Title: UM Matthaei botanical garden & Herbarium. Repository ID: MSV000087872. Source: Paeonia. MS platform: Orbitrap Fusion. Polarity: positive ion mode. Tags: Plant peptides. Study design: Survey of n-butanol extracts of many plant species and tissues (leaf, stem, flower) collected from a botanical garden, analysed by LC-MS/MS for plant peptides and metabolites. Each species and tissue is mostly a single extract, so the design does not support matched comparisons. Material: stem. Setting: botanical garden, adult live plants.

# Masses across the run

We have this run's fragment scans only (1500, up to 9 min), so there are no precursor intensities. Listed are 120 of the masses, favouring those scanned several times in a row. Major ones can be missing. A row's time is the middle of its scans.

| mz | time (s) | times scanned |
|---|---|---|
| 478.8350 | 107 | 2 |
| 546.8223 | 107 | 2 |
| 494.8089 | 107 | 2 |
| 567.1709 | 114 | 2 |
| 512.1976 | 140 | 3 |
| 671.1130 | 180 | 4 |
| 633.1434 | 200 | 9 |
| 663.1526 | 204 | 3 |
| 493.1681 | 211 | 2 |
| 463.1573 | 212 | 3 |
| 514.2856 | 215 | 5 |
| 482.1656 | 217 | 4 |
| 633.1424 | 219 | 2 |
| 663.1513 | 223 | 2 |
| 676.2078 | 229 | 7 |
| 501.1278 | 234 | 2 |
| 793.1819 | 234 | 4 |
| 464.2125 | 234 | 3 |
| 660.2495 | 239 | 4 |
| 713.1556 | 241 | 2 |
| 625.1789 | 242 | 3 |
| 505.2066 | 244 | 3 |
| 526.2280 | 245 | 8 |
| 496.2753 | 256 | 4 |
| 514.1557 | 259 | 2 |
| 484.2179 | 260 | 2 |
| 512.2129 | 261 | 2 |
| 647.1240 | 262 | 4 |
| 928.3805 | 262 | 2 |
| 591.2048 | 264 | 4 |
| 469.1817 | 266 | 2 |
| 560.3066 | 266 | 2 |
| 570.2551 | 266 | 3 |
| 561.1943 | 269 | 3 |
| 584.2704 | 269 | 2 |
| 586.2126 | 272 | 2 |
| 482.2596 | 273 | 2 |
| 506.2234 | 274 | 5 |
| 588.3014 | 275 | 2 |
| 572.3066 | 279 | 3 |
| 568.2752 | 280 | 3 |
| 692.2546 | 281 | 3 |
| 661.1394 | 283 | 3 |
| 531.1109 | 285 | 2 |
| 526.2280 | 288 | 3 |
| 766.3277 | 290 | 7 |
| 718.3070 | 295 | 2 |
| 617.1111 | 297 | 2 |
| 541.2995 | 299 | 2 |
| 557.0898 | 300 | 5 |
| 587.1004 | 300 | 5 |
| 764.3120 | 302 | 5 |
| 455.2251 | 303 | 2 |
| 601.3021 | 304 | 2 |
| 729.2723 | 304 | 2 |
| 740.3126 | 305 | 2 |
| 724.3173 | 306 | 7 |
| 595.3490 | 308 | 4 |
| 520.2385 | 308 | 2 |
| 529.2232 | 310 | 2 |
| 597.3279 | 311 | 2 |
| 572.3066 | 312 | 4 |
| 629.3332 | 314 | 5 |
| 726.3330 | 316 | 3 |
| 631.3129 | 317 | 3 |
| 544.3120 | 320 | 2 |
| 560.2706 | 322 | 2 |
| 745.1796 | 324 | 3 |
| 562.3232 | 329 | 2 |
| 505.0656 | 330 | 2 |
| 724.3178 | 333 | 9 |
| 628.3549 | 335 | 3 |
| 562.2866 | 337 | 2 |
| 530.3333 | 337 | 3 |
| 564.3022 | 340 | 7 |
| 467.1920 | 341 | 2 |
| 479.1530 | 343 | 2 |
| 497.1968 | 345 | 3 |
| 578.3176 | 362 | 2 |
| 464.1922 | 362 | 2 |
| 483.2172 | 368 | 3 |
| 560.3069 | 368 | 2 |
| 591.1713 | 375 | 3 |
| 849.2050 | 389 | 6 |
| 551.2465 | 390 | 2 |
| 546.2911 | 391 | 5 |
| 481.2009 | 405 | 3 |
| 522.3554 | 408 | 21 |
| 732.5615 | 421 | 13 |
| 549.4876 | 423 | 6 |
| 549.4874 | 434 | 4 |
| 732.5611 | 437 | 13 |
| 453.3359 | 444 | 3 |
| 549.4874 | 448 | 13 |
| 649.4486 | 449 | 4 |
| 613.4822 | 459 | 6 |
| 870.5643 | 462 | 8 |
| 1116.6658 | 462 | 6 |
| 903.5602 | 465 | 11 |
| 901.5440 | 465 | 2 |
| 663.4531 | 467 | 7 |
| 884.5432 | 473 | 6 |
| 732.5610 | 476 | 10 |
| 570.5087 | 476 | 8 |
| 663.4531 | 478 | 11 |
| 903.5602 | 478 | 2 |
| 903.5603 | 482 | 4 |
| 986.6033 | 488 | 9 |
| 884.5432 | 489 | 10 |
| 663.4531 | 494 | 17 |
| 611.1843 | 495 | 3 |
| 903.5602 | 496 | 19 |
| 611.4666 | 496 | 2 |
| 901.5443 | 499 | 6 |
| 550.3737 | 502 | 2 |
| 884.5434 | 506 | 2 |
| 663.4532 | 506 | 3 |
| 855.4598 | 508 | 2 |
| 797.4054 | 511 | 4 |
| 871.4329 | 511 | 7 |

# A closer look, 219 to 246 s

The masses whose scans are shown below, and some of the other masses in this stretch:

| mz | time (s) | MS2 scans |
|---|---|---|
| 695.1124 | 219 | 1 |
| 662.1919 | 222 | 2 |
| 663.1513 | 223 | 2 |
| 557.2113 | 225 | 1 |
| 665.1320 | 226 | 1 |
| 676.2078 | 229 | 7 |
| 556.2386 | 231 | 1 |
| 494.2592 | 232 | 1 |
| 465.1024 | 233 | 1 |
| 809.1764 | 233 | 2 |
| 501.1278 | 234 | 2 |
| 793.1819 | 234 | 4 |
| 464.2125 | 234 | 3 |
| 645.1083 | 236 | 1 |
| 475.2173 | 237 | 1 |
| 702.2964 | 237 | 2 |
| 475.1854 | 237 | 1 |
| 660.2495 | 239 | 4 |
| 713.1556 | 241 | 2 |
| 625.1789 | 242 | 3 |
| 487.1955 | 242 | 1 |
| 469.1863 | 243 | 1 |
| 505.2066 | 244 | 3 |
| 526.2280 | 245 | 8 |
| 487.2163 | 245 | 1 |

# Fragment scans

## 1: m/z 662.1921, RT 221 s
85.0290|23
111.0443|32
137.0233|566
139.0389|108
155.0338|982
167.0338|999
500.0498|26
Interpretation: C27H36NO18+; most likely C27H32O18 as [M+NH4]+. No structure assigned. Estimated probability 0.94.
Peak assignments: 137.0233 C7H5O3+; 139.0389 C7H7O3+; 155.0338 C7H7O4+; 167.0338 C8H7O4+

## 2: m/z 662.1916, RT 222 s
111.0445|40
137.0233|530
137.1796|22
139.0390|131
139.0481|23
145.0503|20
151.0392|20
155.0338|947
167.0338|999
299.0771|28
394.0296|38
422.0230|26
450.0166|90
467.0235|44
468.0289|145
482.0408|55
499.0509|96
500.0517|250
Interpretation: Composition C27H36NO18+; not identified further. Estimated probability 0.97.
Peak assignments: 111.0445 C6H7O2+; 137.0233 C7H5O3+; 139.0390 C7H7O3+; 155.0338 C7H7O4+; 167.0338 C8H7O4+; 450.0166 C14H12NO16+; 482.0408 C15H16NO17+; 500.0517 C15H18NO18+

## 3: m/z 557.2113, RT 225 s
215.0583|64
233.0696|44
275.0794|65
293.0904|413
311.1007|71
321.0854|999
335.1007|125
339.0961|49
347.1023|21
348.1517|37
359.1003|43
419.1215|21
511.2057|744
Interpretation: Precursor loses CH2O2 to 511.2057. Candidate ion formulas, none certain: C28H33N2O10+, score 0.26. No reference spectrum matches.

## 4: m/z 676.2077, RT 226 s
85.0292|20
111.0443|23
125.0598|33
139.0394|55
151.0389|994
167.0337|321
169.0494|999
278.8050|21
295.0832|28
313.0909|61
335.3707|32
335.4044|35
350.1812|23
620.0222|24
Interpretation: C28H38NO18+; most likely C28H34O18 as [M+NH4]+. No structure assigned. Estimated probability 0.96.
Peak assignments: 139.0394 C7H7O3+; 151.0389 C8H7O3+; 167.0337 C8H7O4+; 169.0494 C8H9O4+; 313.0909 C14H17O8+

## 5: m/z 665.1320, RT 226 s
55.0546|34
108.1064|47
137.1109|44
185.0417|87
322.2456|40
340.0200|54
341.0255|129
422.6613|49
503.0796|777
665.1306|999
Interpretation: C27H30NaO18+; most likely C27H30O18 as [M+Na]+. No structure assigned. Estimated probability 0.74.
Peak assignments: 55.0546 C4H7+; 185.0417 C6H10NaO5+; 341.0255 C15H10NaO8+; 503.0796 C21H20NaO13+; 665.1306 precursor
Ranked candidates for C27H30O18 [M+Na]+: Myricetin 3,3'-digalactoside, O=c1c(OC2OC(CO)C(O)C(O)C2O)c(-c2cc(O)c(O)c(OC3OC(CO)C(O)C(O)C3O)c2)oc2cc(O)cc(O)c12: 0.20; O=c1c(OC2OC(CO)C(O)C(O)C2O)c(-c2ccc(O)c(O)c2)oc2c(OC3OC(CO)C(O)C(O)C3O)c(O)cc(O)c12: 0.07; O=c1c(OC2OC(CO)C(O)C(O)C2O)c(-c2cc(O)c(O)c(O)c2)oc2cc(OC3OC(CO)C(O)C(O)C3O)cc(O)c12: 0.07; Complanatoside A, O=c1c(OC2OC(CO)C(O)C(O)C2O)c(-c2cc(O)c(OC3OC(CO)C(O)C(O)C3O)c(O)c2)oc2cc(O)cc(O)c12: 0.07; Quercetagetin 3,7-diglucoside, O=c1c(OC2OC(CO)C(O)C(O)C2O)c(-c2ccc(O)c(O)c2)oc2cc(OC3OC(CO)C(O)C(O)C3O)c(O)c(O)c12: 0.05; not listed: 0.54

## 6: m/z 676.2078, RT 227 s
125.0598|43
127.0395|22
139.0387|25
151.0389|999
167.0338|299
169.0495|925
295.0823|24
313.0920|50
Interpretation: C28H38NO18+; most likely C28H34O18 as [M+NH4]+. No structure assigned. Estimated probability 0.96.
Peak assignments: 125.0598 C7H9O2+; 151.0389 C8H7O3+; 167.0338 C8H7O4+; 169.0495 C8H9O4+; 313.0920 C14H17O8+

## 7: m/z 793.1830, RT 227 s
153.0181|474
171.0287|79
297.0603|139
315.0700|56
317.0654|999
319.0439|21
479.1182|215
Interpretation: C35H37O21+; most likely C35H36O21 as [M+H]+. No structure assigned. Estimated probability 0.96.
Peak assignments: 153.0181 C7H5O4+; 171.0287 C7H7O5+; 297.0603 C13H13O8+; 315.0700 C13H15O9+; 317.0654 C16H13O7+; 479.1182 C22H23O12+

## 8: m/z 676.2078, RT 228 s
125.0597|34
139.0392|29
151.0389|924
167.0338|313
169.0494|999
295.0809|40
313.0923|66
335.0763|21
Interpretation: C28H38NO18+; most likely C28H34O18 as [M+NH4]+. No structure assigned. Estimated probability 0.96.
Peak assignments: 151.0389 C8H7O3+; 167.0338 C8H7O4+; 169.0494 C8H9O4+; 295.0809 C14H15O7+; 313.0923 C14H17O8+

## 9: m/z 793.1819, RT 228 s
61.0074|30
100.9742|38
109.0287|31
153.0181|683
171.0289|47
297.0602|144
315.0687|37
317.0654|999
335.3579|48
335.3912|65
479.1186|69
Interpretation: C35H37O21+; most likely C35H36O21 as [M+H]+. No structure assigned. Estimated probability 0.96.
Peak assignments: 153.0181 C7H5O4+; 171.0289 C7H7O5+; 297.0602 C13H13O8+; 317.0654 C16H13O7+; 479.1186 C22H23O12+

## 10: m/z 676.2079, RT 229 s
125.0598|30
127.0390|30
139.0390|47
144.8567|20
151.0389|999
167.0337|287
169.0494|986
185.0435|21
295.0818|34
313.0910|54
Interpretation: C28H38NO18+; most likely C28H34O18 as [M+NH4]+. No structure assigned. Estimated probability 0.96.
Peak assignments: 139.0390 C7H7O3+; 151.0389 C8H7O3+; 167.0337 C8H7O4+; 169.0494 C8H9O4+; 313.0910 C14H17O8+

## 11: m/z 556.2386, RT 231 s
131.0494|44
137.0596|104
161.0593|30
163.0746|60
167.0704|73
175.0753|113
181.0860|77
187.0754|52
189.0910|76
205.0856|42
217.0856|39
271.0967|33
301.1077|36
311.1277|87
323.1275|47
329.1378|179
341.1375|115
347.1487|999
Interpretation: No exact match. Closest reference: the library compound, COc1ccc(C2Oc3c(OC)cc(CCCO)cc3C2COC2OC(CO)C(O)C(O)C2O)cc1OC ([M+NH4]+ 554.2596), shifted by +1.9793 (+O -CH2). 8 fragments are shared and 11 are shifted. Formula C26H34O12, [M+NH4]+. Treat the relationship as a lead only.
Peak assignments: 131.0494 C9H7O+; 137.0596 C8H9O2+; 161.0593 C10H9O2+; 163.0746 C10H11O2+; 167.0704 C9H11O3+; 175.0753 C11H11O2+; 189.0910 C12H13O2+; 271.0967 C16H15O4+; 301.1077 C17H17O5+; 329.1378 C19H21O5+; 347.1487 C19H23O6+

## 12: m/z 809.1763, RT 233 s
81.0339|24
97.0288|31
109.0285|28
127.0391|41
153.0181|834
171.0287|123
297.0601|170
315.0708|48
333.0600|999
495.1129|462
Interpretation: C35H37O22+; most likely C35H36O22 as [M+H]+. No structure assigned. Estimated probability 0.99.
Peak assignments: 127.0391 C6H7O3+; 153.0181 C7H5O4+; 171.0287 C7H7O5+; 297.0601 C13H13O8+; 315.0708 C13H15O9+; 333.0600 C16H13O8+; 495.1129 C22H23O13+

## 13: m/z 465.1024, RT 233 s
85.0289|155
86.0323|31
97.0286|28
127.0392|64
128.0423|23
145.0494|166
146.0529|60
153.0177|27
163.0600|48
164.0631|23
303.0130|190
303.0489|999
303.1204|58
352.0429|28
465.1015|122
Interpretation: Level 3: C21H20O12 | [M+H]+ | Hyperoside or isomer | O=c1c(OC2OC(CO)C(O)C(O)C2O)c(-c2ccc(O)c(O)c2)oc2cc(O)cc(O)c12 Could also be Isoquercitroside (O=c1c(OC2OC(C(O)CO)C(O)C2O)c(-c2ccc(O)c(O)c2)oc2cc(O)cc(O)c12).
Peak assignments: 85.0289 C4H5O2+; 97.0286 C5H5O2+; 127.0392 C6H7O3+; 145.0494 C6H9O4+; 153.0177 C7H5O4+; 303.0489 C15H11O7+; 465.1015 precursor

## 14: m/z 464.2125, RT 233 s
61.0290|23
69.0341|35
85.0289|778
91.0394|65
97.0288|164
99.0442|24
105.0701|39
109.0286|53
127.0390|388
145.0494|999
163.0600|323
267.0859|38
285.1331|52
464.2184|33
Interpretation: C20H34NO11+; most likely C20H30O11 as [M+NH4]+. No structure assigned. Estimated probability 1.00.
Peak assignments: 85.0289 C4H5O2+; 91.0394 C3H7O3+; 97.0288 C5H5O2+; 109.0286 C6H5O2+; 127.0390 C6H7O3+; 145.0494 C6H9O4+; 163.0600 C6H11O5+; 285.1331 C14H21O6+; 464.2184 precursor
Ranked candidates for C20H30O11 [M+NH4]+: OCC1OC(OCC2OC(OCCc3ccccc3)C(O)C(O)C2O)C(O)C(O)C1O: 0.13; Phenethyl sophoroside, OCC1OC(OC2C(OCCc3ccccc3)OC(CO)C(O)C2O)C(O)C(O)C1O: 0.07; not listed: 0.80

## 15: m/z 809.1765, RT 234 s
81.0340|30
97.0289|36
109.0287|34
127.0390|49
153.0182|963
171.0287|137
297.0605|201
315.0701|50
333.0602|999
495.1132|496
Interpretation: C35H37O22+; most likely C35H36O22 as [M+H]+. No structure assigned. Estimated probability 0.99.
Peak assignments: 127.0390 C6H7O3+; 153.0182 C7H5O4+; 171.0287 C7H7O5+; 297.0605 C13H13O8+; 315.0701 C13H15O9+; 333.0602 C16H13O8+; 495.1132 C22H23O13+

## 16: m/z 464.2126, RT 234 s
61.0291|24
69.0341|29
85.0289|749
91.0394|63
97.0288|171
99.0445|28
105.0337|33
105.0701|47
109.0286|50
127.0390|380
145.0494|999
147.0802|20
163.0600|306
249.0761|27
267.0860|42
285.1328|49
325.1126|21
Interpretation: C20H34NO11+; most likely C20H30O11 as [M+NH4]+. No structure assigned. Estimated probability 1.00.
Peak assignments: 85.0289 C4H5O2+; 91.0394 C3H7O3+; 97.0288 C5H5O2+; 105.0701 C8H9+; 109.0286 C6H5O2+; 127.0390 C6H7O3+; 145.0494 C6H9O4+; 163.0600 C6H11O5+; 285.1328 C14H21O6+
Ranked candidates for C20H30O11 [M+NH4]+: OCC1OC(OCC2OC(OCCc3ccccc3)C(O)C(O)C2O)C(O)C(O)C1O: 0.13; Phenethyl sophoroside, OCC1OC(OC2C(OCCc3ccccc3)OC(CO)C(O)C2O)C(O)C(O)C1O: 0.07; not listed: 0.80

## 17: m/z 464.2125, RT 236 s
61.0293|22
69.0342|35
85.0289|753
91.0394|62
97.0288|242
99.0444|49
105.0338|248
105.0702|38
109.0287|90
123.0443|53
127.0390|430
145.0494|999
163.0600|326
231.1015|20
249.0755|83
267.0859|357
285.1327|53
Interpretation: C20H34NO11+; most likely C20H30O11 as [M+NH4]+. No structure assigned. Estimated probability 0.98. Likely class: Organooxygen compounds.
Peak assignments: 85.0289 C4H5O2+; 91.0394 C3H7O3+; 97.0288 C5H5O2+; 99.0444 C5H7O2+; 105.0338 C7H5O+; 109.0287 C6H5O2+; 123.0443 C7H7O2+; 127.0390 C6H7O3+; 145.0494 C6H9O4+; 163.0600 C6H11O5+; 249.0755 C13H13O5+; 285.1327 C14H21O6+
Ranked candidates for C20H30O11 [M+NH4]+: OCC1OC(OCC2OC(OCCc3ccccc3)C(O)C(O)C2O)C(O)C(O)C1O: 0.13; Phenethyl sophoroside, OCC1OC(OC2C(OCCc3ccccc3)OC(CO)C(O)C2O)C(O)C(O)C1O: 0.07; not listed: 0.80

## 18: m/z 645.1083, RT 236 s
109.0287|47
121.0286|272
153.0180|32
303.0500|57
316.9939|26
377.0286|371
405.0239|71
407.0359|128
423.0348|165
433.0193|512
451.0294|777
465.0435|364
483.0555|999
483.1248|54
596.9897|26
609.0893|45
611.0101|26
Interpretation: Precursor loses C6H10O5 to 483.0555, C6H12O6 to 465.0435. Candidate ion formulas, none certain: C29H25O17+, score 0.88. The first would be C29H24O17 as [M+H]+. Assuming C29H25O17+: fragments: 609.0893 C29H21O15+, 483.0555 C23H15O12+, 465.0435 C23H13O11+, 423.0348 C21H11O10+, 303.0500 C15H11O7+, 121.0286 C7H5O2+, 109.0287 C6H5O2+. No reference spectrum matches.

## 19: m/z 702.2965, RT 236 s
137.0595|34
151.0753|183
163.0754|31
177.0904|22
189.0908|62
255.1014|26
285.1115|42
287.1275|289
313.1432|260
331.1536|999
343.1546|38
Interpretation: C32H48NO16+; most likely C32H44O16 as [M+NH4]+. No structure assigned. Estimated probability 0.99.
Peak assignments: 151.0753 C9H11O2+; 189.0908 C12H13O2+; 285.1115 C17H17O4+; 287.1275 C17H19O4+; 313.1432 C19H21O4+; 331.1536 C19H23O5+

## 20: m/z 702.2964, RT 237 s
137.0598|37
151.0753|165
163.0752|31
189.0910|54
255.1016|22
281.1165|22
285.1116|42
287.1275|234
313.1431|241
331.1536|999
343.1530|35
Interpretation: C32H48NO16+; most likely C32H44O16 as [M+NH4]+. No structure assigned. Estimated probability 0.99.
Peak assignments: 151.0753 C9H11O2+; 189.0910 C12H13O2+; 285.1116 C17H17O4+; 287.1275 C17H19O4+; 313.1431 C19H21O4+; 331.1536 C19H23O5+

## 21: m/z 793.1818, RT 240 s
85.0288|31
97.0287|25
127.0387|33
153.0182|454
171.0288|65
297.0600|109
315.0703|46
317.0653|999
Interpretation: Composition C35H37O21+; not identified further. Estimated probability 0.99.
Peak assignments: 153.0182 C7H5O4+; 171.0288 C7H7O5+; 297.0600 C13H13O8+; 315.0703 C13H15O9+; 317.0653 C16H13O7+

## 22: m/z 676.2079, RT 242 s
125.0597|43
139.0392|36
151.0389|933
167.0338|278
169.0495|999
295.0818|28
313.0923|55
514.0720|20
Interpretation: C28H38NO18+; most likely C28H34O18 as [M+NH4]+. No structure assigned. Estimated probability 0.96.
Peak assignments: 125.0597 C7H9O2+; 151.0389 C8H7O3+; 167.0338 C8H7O4+; 169.0495 C8H9O4+; 313.0923 C14H17O8+

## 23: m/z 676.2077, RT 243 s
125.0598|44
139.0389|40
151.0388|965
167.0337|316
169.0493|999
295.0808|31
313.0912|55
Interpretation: C28H38NO18+; most likely C28H34O18 as [M+NH4]+. No structure assigned. Estimated probability 0.96.
Peak assignments: 125.0598 C7H9O2+; 151.0388 C8H7O3+; 167.0337 C8H7O4+; 169.0493 C8H9O4+; 313.0912 C14H17O8+

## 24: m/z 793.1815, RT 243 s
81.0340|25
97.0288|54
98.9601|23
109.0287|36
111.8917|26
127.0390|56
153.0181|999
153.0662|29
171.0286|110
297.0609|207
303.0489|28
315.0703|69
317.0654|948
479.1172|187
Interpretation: C35H37O21+; most likely C35H36O21 as [M+H]+. No structure assigned. Estimated probability 0.96.
Peak assignments: 97.0288 C5H5O2+; 127.0390 C6H7O3+; 153.0181 C7H5O4+; 171.0286 C7H7O5+; 297.0609 C13H13O8+; 315.0703 C13H15O9+; 317.0654 C16H13O7+; 479.1172 C22H23O12+

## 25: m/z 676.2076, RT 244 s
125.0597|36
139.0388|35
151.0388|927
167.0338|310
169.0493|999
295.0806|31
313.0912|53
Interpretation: C28H38NO18+; most likely C28H34O18 as [M+NH4]+. No structure assigned. Estimated probability 0.96.
Peak assignments: 151.0388 C8H7O3+; 167.0338 C8H7O4+; 169.0493 C8H9O4+; 313.0912 C14H17O8+

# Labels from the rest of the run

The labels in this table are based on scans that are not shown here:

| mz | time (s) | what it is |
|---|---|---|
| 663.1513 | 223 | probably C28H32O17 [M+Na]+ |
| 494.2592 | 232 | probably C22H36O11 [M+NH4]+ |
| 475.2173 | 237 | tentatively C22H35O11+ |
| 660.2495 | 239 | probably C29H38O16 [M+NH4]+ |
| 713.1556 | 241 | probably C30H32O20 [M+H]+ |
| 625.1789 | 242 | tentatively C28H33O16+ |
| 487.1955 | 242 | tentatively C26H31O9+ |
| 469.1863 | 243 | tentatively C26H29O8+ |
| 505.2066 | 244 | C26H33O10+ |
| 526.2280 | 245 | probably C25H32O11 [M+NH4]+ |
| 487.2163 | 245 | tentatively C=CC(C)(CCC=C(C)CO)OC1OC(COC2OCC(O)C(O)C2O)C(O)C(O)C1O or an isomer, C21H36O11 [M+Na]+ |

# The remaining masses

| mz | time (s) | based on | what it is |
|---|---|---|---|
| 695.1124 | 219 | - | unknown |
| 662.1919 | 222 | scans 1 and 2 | probably C27H32O18 [M+NH4]+ |
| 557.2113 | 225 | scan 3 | unknown |
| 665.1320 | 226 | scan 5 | probably C27H30O18 [M+Na]+ |
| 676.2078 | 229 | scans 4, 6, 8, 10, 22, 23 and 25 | probably C28H34O18 [M+NH4]+ |
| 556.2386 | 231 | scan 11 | probably C26H34O12 [M+NH4]+ |
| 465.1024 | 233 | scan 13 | tentatively Hyperoside or an isomer, C21H20O12 [M+H]+ |
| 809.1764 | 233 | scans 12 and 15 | probably C35H36O22 [M+H]+ |
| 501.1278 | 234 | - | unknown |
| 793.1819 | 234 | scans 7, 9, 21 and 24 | probably C35H36O21 [M+H]+ |
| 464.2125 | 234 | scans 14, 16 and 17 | probably C20H30O11 [M+NH4]+ |
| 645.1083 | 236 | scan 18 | unknown |
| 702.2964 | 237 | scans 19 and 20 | probably C32H44O16 [M+NH4]+ |
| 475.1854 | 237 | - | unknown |